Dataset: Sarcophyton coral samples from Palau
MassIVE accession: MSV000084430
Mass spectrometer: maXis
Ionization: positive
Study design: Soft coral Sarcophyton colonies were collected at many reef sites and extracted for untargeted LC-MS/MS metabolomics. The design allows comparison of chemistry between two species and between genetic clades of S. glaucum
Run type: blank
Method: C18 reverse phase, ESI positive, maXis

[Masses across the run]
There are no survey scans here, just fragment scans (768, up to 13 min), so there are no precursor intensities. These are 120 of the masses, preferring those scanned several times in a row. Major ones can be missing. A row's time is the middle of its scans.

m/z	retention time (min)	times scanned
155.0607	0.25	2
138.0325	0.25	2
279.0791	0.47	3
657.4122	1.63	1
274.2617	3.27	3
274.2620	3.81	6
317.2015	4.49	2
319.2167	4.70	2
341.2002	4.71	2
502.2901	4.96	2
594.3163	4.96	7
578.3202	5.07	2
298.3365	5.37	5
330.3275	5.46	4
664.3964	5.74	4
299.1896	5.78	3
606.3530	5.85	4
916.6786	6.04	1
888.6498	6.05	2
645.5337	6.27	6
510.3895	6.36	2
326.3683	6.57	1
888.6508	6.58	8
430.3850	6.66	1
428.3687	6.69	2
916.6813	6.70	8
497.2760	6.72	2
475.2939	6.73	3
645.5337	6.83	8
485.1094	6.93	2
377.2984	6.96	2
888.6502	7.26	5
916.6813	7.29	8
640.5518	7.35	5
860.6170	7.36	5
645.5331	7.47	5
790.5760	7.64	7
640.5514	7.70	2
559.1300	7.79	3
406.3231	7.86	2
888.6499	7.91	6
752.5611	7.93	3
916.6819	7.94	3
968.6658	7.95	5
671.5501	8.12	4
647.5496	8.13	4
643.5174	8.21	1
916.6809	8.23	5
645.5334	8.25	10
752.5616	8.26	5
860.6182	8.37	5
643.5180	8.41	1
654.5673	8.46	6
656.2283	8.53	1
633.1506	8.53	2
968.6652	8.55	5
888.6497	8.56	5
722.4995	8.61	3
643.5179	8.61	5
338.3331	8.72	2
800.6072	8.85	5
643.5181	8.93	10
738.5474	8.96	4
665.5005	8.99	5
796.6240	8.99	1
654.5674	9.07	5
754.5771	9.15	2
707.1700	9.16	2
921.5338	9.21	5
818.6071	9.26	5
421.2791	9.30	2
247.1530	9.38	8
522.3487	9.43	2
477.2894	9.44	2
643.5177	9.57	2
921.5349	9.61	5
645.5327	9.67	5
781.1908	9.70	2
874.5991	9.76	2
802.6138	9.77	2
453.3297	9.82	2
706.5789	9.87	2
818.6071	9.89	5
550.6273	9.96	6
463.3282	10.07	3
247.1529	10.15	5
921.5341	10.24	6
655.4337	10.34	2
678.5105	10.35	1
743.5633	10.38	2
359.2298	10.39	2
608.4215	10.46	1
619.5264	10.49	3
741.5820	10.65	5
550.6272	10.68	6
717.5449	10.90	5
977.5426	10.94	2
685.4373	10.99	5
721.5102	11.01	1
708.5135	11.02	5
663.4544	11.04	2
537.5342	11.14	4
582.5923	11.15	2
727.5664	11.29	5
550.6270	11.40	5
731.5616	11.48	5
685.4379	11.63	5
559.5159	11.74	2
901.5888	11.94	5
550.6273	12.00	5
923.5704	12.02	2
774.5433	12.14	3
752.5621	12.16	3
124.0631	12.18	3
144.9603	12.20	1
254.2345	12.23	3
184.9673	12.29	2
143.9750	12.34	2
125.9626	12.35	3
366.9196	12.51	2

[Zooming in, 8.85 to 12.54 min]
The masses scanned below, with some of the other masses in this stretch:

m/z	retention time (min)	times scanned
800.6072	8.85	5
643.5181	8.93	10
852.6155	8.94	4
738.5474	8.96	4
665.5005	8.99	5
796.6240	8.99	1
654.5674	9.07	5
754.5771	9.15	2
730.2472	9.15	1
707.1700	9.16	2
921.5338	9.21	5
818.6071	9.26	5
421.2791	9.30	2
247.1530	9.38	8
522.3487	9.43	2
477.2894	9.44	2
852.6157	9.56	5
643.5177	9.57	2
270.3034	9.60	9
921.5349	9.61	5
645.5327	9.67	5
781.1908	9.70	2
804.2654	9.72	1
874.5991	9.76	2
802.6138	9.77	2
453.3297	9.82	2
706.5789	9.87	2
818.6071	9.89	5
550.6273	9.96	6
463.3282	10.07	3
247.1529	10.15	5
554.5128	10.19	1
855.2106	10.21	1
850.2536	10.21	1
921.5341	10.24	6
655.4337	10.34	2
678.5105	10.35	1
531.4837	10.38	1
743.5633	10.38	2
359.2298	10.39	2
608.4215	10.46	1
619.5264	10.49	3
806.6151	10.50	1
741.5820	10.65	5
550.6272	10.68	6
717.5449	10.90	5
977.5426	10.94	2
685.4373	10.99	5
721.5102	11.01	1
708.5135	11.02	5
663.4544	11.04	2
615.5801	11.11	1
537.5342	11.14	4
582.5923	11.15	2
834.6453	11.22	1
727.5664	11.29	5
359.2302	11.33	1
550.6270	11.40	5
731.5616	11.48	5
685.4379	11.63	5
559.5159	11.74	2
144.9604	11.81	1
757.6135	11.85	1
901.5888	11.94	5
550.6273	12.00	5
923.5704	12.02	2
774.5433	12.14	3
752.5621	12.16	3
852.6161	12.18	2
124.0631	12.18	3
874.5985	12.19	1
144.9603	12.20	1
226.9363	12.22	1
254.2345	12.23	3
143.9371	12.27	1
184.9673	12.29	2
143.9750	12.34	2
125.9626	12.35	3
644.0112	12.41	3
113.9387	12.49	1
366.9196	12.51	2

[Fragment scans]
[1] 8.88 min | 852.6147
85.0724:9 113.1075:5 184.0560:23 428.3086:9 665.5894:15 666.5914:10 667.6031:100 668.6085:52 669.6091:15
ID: Ion formula probably C48H87NO9P+.
Peaks: 668.6085 C41H83NO3P+ | 667.6031 C45H79O3+

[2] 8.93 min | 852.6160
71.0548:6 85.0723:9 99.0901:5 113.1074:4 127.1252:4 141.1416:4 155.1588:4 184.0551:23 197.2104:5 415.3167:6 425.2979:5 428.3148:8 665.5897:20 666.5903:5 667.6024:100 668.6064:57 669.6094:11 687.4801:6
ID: Ion formula probably C48H87NO9P+.

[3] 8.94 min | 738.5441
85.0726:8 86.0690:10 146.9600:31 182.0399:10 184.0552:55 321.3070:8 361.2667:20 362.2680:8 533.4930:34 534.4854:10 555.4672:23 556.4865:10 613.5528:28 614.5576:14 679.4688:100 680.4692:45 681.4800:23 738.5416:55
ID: Neutral losses: C3H9N to 679.4688. Formula: undetermined. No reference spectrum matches.

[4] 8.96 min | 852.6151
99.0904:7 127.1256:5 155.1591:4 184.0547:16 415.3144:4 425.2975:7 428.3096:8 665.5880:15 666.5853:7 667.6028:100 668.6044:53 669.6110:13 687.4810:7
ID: Ion formula probably C48H87NO9P+.
Peaks: 667.6028 C45H79O3+ | 665.5880 C45H77O3+

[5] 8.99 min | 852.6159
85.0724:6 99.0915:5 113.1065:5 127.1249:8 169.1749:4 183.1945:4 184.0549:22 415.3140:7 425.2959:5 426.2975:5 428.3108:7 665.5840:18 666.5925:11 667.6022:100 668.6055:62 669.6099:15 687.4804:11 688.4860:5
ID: Ion formula probably C48H87NO9P+.
Peaks: 667.6022 C45H79O3+ | 666.5925 C41H81NO3P+ | 665.5840 C38H82O6P+ | 426.2975 C20H45NO6P+

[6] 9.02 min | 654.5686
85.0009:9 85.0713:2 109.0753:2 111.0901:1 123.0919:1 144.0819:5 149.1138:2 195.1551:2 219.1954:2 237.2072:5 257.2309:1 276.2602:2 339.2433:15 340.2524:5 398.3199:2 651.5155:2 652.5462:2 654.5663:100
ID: Small ions: 123.0919 C7H11N2+. Formula: undetermined. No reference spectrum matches.

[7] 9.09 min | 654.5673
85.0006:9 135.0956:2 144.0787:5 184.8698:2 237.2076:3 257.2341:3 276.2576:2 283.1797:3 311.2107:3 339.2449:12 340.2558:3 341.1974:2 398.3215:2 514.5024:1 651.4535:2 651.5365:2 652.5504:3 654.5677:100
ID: Formula: undetermined. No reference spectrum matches.

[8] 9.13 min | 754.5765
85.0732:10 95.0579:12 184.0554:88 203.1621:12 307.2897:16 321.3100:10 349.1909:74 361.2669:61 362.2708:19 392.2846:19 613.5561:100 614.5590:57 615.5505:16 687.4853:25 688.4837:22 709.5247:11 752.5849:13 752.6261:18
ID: Neutral losses: C2H8NO4P to 613.5561. Formula: undetermined. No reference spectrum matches.

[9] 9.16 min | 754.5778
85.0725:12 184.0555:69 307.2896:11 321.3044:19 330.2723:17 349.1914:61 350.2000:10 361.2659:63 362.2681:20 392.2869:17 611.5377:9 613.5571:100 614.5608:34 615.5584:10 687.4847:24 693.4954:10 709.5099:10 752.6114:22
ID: Ion formula probably C43H81NO7P+.

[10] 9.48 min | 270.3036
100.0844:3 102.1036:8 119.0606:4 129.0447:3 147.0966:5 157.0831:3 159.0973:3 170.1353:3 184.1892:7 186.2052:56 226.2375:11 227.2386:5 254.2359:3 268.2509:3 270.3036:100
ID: Formula: undetermined. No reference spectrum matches.

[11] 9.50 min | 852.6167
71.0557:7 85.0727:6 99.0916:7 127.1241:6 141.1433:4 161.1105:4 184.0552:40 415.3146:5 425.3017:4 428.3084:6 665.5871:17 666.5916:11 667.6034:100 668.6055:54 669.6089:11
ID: Ion formula probably C48H87NO9P+.
Peaks: 667.6034 C45H79O3+ | 665.5871 C45H77O3+ | 425.3017 C21H46O6P+

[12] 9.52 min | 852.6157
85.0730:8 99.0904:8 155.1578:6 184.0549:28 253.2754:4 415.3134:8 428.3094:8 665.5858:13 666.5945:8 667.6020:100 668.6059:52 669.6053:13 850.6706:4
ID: Ion formula probably C48H87NO9P+.
Peaks: 667.6020 C45H79O3+ | 666.5945 C41H81NO3P+

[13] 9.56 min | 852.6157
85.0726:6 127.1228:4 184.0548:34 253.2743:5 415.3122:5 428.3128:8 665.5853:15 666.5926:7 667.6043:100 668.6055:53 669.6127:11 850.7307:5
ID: Ion formula probably C48H87NO9P+.
Peaks: 667.6043 C45H79O3+ | 666.5926 C41H81NO3P+ | 428.3128 C20H47NO6P+

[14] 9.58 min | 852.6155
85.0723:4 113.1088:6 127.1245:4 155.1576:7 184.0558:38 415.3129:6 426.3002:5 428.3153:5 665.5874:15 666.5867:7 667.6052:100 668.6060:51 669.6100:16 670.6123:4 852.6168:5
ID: Ion formula probably C48H87NO9P+.
Peaks: 852.6168 precursor | 665.5874 C45H77O3+ | 428.3153 C27H42NO3+ | 426.3002 C27H40NO3+

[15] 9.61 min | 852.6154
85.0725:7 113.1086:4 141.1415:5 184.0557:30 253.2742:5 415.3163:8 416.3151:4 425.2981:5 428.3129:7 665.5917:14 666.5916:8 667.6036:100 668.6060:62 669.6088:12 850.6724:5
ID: Ion formula probably C48H87NO9P+.

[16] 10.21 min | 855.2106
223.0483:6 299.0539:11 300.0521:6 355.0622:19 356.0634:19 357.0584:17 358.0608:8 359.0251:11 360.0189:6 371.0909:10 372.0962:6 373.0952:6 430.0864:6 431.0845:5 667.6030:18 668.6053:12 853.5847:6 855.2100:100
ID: Ion formula probably C42H40NaO18+. This scan alone may not settle the call.
Peaks: 855.2100 precursor | 430.0864 C19H19NaO10+• | 373.0952 C10H22NaO13+ | 372.0962 C21H17NaO5+• | 371.0909 C23H15O5+ | 359.0251 C13H11O12+ | 357.0584 C16H14NaO8+ | 355.0622 C13H16NaO10+ | 299.0539 C16H11O6+

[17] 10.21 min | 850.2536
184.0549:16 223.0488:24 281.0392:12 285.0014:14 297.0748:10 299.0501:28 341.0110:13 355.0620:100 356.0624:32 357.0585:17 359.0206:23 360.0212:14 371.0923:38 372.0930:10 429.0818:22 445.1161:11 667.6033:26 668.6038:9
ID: Ion formula probably C42H44NO18+. Another ion of the same compound would help confirm this.
Peaks: 445.1161 C25H19NO7+• | 429.0818 C21H17O10+ | 371.0923 C23H15O5+ | 297.0748 C17H13O5+

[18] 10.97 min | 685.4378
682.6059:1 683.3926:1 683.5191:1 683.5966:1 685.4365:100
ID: The ion is C42H63NaO4P+. Another ion of the same compound would help confirm this.

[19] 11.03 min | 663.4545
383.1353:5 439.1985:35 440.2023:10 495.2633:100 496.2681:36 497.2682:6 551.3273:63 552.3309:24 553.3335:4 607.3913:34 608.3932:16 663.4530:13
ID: The ion is C42H64O4P+. This scan alone may not settle the call.

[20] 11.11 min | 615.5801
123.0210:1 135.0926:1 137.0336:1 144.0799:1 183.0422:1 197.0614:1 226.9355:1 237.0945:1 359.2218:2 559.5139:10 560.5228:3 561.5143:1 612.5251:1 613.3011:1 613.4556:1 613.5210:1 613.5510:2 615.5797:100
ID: Likely inorganic or metal-containing ion. This scan alone may not settle the call.

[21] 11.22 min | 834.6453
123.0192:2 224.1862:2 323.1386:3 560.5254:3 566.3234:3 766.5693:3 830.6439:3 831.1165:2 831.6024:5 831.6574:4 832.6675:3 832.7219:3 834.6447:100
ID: Ion formula probably C47H89NNaO9+. Another ion of the same compound would help confirm this.

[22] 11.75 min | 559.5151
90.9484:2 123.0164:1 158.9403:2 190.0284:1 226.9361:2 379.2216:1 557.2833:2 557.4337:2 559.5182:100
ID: Likely inorganic or metal-containing ion. This scan alone may not settle the call.

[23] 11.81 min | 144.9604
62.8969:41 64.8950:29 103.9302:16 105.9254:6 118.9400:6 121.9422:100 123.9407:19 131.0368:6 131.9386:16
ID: Likely inorganic or metal-containing ion.

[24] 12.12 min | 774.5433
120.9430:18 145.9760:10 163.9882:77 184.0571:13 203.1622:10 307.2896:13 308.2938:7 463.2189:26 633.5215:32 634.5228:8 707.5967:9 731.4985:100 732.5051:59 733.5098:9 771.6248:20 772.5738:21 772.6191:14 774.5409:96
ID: Tentatively the lipid PE O-38:5 (C43H78NO7P, [M+Na]+). Another ion of the same compound would help confirm this.
Peaks: 774.5409 precursor | 732.5051 C41H74NaO7P+• | 731.4985 C41H73NaO7P+ (loss of C2H5N) | 633.5215 C41H70NaO3+ | 308.2938 C20H38NO+ | 184.0571 C6H11NNaO4+

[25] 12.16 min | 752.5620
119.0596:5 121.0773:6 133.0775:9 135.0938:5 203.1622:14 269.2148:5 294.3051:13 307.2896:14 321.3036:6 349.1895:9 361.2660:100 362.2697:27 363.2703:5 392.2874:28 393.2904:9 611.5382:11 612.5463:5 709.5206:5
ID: Comes out with scan 24, and the two masses fit one molecule, C43H78NO7P, as [M+Na]+ there and [M+H]+ here. That would make the ion C43H79NO7P+.
Peaks: 612.5463 C37H75NO3P+ | 611.5382 C41H71O3+

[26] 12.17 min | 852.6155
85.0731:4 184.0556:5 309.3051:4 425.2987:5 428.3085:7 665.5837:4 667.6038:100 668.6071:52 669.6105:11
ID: Ion formula probably C48H87NO9P+.
Peaks: 667.6038 C45H79O3+ | 665.5837 C38H82O6P+

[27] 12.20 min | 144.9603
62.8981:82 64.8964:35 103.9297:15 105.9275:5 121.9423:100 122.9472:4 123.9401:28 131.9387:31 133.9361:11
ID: Likely inorganic or metal-containing ion.

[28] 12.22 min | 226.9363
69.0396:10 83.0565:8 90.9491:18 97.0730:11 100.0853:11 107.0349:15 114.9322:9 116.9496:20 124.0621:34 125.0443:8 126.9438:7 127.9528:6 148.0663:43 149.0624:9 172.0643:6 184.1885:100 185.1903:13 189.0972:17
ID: Likely inorganic or metal-containing ion. This scan alone may not settle the call.

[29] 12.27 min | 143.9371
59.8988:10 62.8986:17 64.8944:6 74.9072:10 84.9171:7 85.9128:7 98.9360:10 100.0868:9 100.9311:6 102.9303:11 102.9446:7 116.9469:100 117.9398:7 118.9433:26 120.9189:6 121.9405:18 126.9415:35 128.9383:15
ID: Likely inorganic or metal-containing ion.

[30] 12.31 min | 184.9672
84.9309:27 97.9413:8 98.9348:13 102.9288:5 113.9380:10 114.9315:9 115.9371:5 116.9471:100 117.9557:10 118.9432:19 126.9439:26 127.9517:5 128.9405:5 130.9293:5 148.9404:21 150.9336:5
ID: Likely inorganic or metal-containing ion.

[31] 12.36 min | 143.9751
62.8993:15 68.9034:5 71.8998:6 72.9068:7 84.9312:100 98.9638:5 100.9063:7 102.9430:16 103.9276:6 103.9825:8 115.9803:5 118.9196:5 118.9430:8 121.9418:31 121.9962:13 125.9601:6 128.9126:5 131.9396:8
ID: Likely inorganic or metal-containing ion.

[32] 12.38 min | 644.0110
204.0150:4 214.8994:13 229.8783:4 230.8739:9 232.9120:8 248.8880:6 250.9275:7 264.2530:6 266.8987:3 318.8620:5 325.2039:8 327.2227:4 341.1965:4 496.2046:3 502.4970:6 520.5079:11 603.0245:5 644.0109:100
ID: Likely inorganic or metal-containing ion.

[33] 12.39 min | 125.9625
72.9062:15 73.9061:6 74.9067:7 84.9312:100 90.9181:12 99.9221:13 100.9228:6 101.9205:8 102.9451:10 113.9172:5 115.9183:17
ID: Likely inorganic or metal-containing ion.

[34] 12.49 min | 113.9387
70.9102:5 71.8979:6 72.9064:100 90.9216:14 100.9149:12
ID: Likely inorganic or metal-containing ion.

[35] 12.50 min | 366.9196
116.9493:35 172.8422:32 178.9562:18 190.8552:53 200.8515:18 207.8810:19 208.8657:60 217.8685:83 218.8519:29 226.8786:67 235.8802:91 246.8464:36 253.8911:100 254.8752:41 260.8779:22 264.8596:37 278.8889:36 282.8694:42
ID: Likely inorganic or metal-containing ion.

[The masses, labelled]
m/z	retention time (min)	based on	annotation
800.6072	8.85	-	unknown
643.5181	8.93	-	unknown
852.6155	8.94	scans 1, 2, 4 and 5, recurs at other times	tentatively C48H87NO9P+ (perhaps background, or a peak's tail)
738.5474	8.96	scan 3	unknown
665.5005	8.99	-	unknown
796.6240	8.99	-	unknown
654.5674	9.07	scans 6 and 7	unknown
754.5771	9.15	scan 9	tentatively C43H81NO7P+
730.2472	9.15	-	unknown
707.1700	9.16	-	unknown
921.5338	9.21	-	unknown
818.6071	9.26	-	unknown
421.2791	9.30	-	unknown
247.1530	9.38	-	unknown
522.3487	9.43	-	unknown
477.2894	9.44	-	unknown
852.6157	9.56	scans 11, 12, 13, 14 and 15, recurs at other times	tentatively C48H87NO9P+ (perhaps background, or a peak's tail)
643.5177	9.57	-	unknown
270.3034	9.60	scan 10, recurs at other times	unknown (perhaps background, or a peak's tail)
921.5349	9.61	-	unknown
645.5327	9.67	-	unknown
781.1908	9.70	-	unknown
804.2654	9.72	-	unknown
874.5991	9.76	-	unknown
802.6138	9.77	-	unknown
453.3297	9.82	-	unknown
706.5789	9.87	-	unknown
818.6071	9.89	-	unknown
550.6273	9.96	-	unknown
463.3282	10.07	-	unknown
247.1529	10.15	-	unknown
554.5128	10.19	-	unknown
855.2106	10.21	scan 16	tentatively C42H40NaO18+
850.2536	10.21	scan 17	tentatively C42H44NO18+
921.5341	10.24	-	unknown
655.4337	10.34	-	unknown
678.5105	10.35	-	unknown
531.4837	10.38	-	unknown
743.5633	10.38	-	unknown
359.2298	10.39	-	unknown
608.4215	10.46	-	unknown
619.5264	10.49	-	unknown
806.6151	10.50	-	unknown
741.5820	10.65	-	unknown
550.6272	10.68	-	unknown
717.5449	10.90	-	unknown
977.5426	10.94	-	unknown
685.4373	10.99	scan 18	probably C42H63NaO4P+
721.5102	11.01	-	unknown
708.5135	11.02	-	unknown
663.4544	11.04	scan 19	probably C42H64O4P+
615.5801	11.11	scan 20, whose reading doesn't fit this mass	unknown
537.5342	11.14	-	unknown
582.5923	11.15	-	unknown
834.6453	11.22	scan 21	tentatively C47H89NNaO9+
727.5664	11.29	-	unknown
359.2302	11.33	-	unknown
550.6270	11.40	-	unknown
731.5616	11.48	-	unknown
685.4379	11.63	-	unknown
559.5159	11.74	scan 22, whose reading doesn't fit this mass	unknown
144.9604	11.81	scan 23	probably an inorganic or metal-containing ion
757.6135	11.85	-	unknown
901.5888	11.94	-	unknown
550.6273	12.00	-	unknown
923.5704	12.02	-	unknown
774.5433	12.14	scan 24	tentatively PE O-38:5, C43H78NO7P [M+Na]+
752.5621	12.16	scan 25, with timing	probably [M+H]+ of the molecule that gives 774.5433 (tentatively PE O-38:5)
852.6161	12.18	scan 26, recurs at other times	tentatively C48H87NO9P+ (perhaps background, or a peak's tail)
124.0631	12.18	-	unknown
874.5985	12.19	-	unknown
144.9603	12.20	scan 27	probably an inorganic or metal-containing ion
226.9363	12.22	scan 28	probably an inorganic or metal-containing ion
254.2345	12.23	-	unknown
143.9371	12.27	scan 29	probably an inorganic or metal-containing ion
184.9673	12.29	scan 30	probably an inorganic or metal-containing ion
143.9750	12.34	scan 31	probably an inorganic or metal-containing ion
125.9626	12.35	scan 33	probably an inorganic or metal-containing ion
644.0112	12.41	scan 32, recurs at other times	probably an inorganic or metal-containing ion (perhaps background, or a peak's tail)
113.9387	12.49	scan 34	probably an inorganic or metal-containing ion
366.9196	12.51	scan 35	probably an inorganic or metal-containing ion

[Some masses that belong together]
- At 12.14 min, 2 masses probably come from one molecule, tentatively PE O-38:5 (C43H78NO7P): 774.5433 [M+Na]+ and 752.5621 [M+H]+.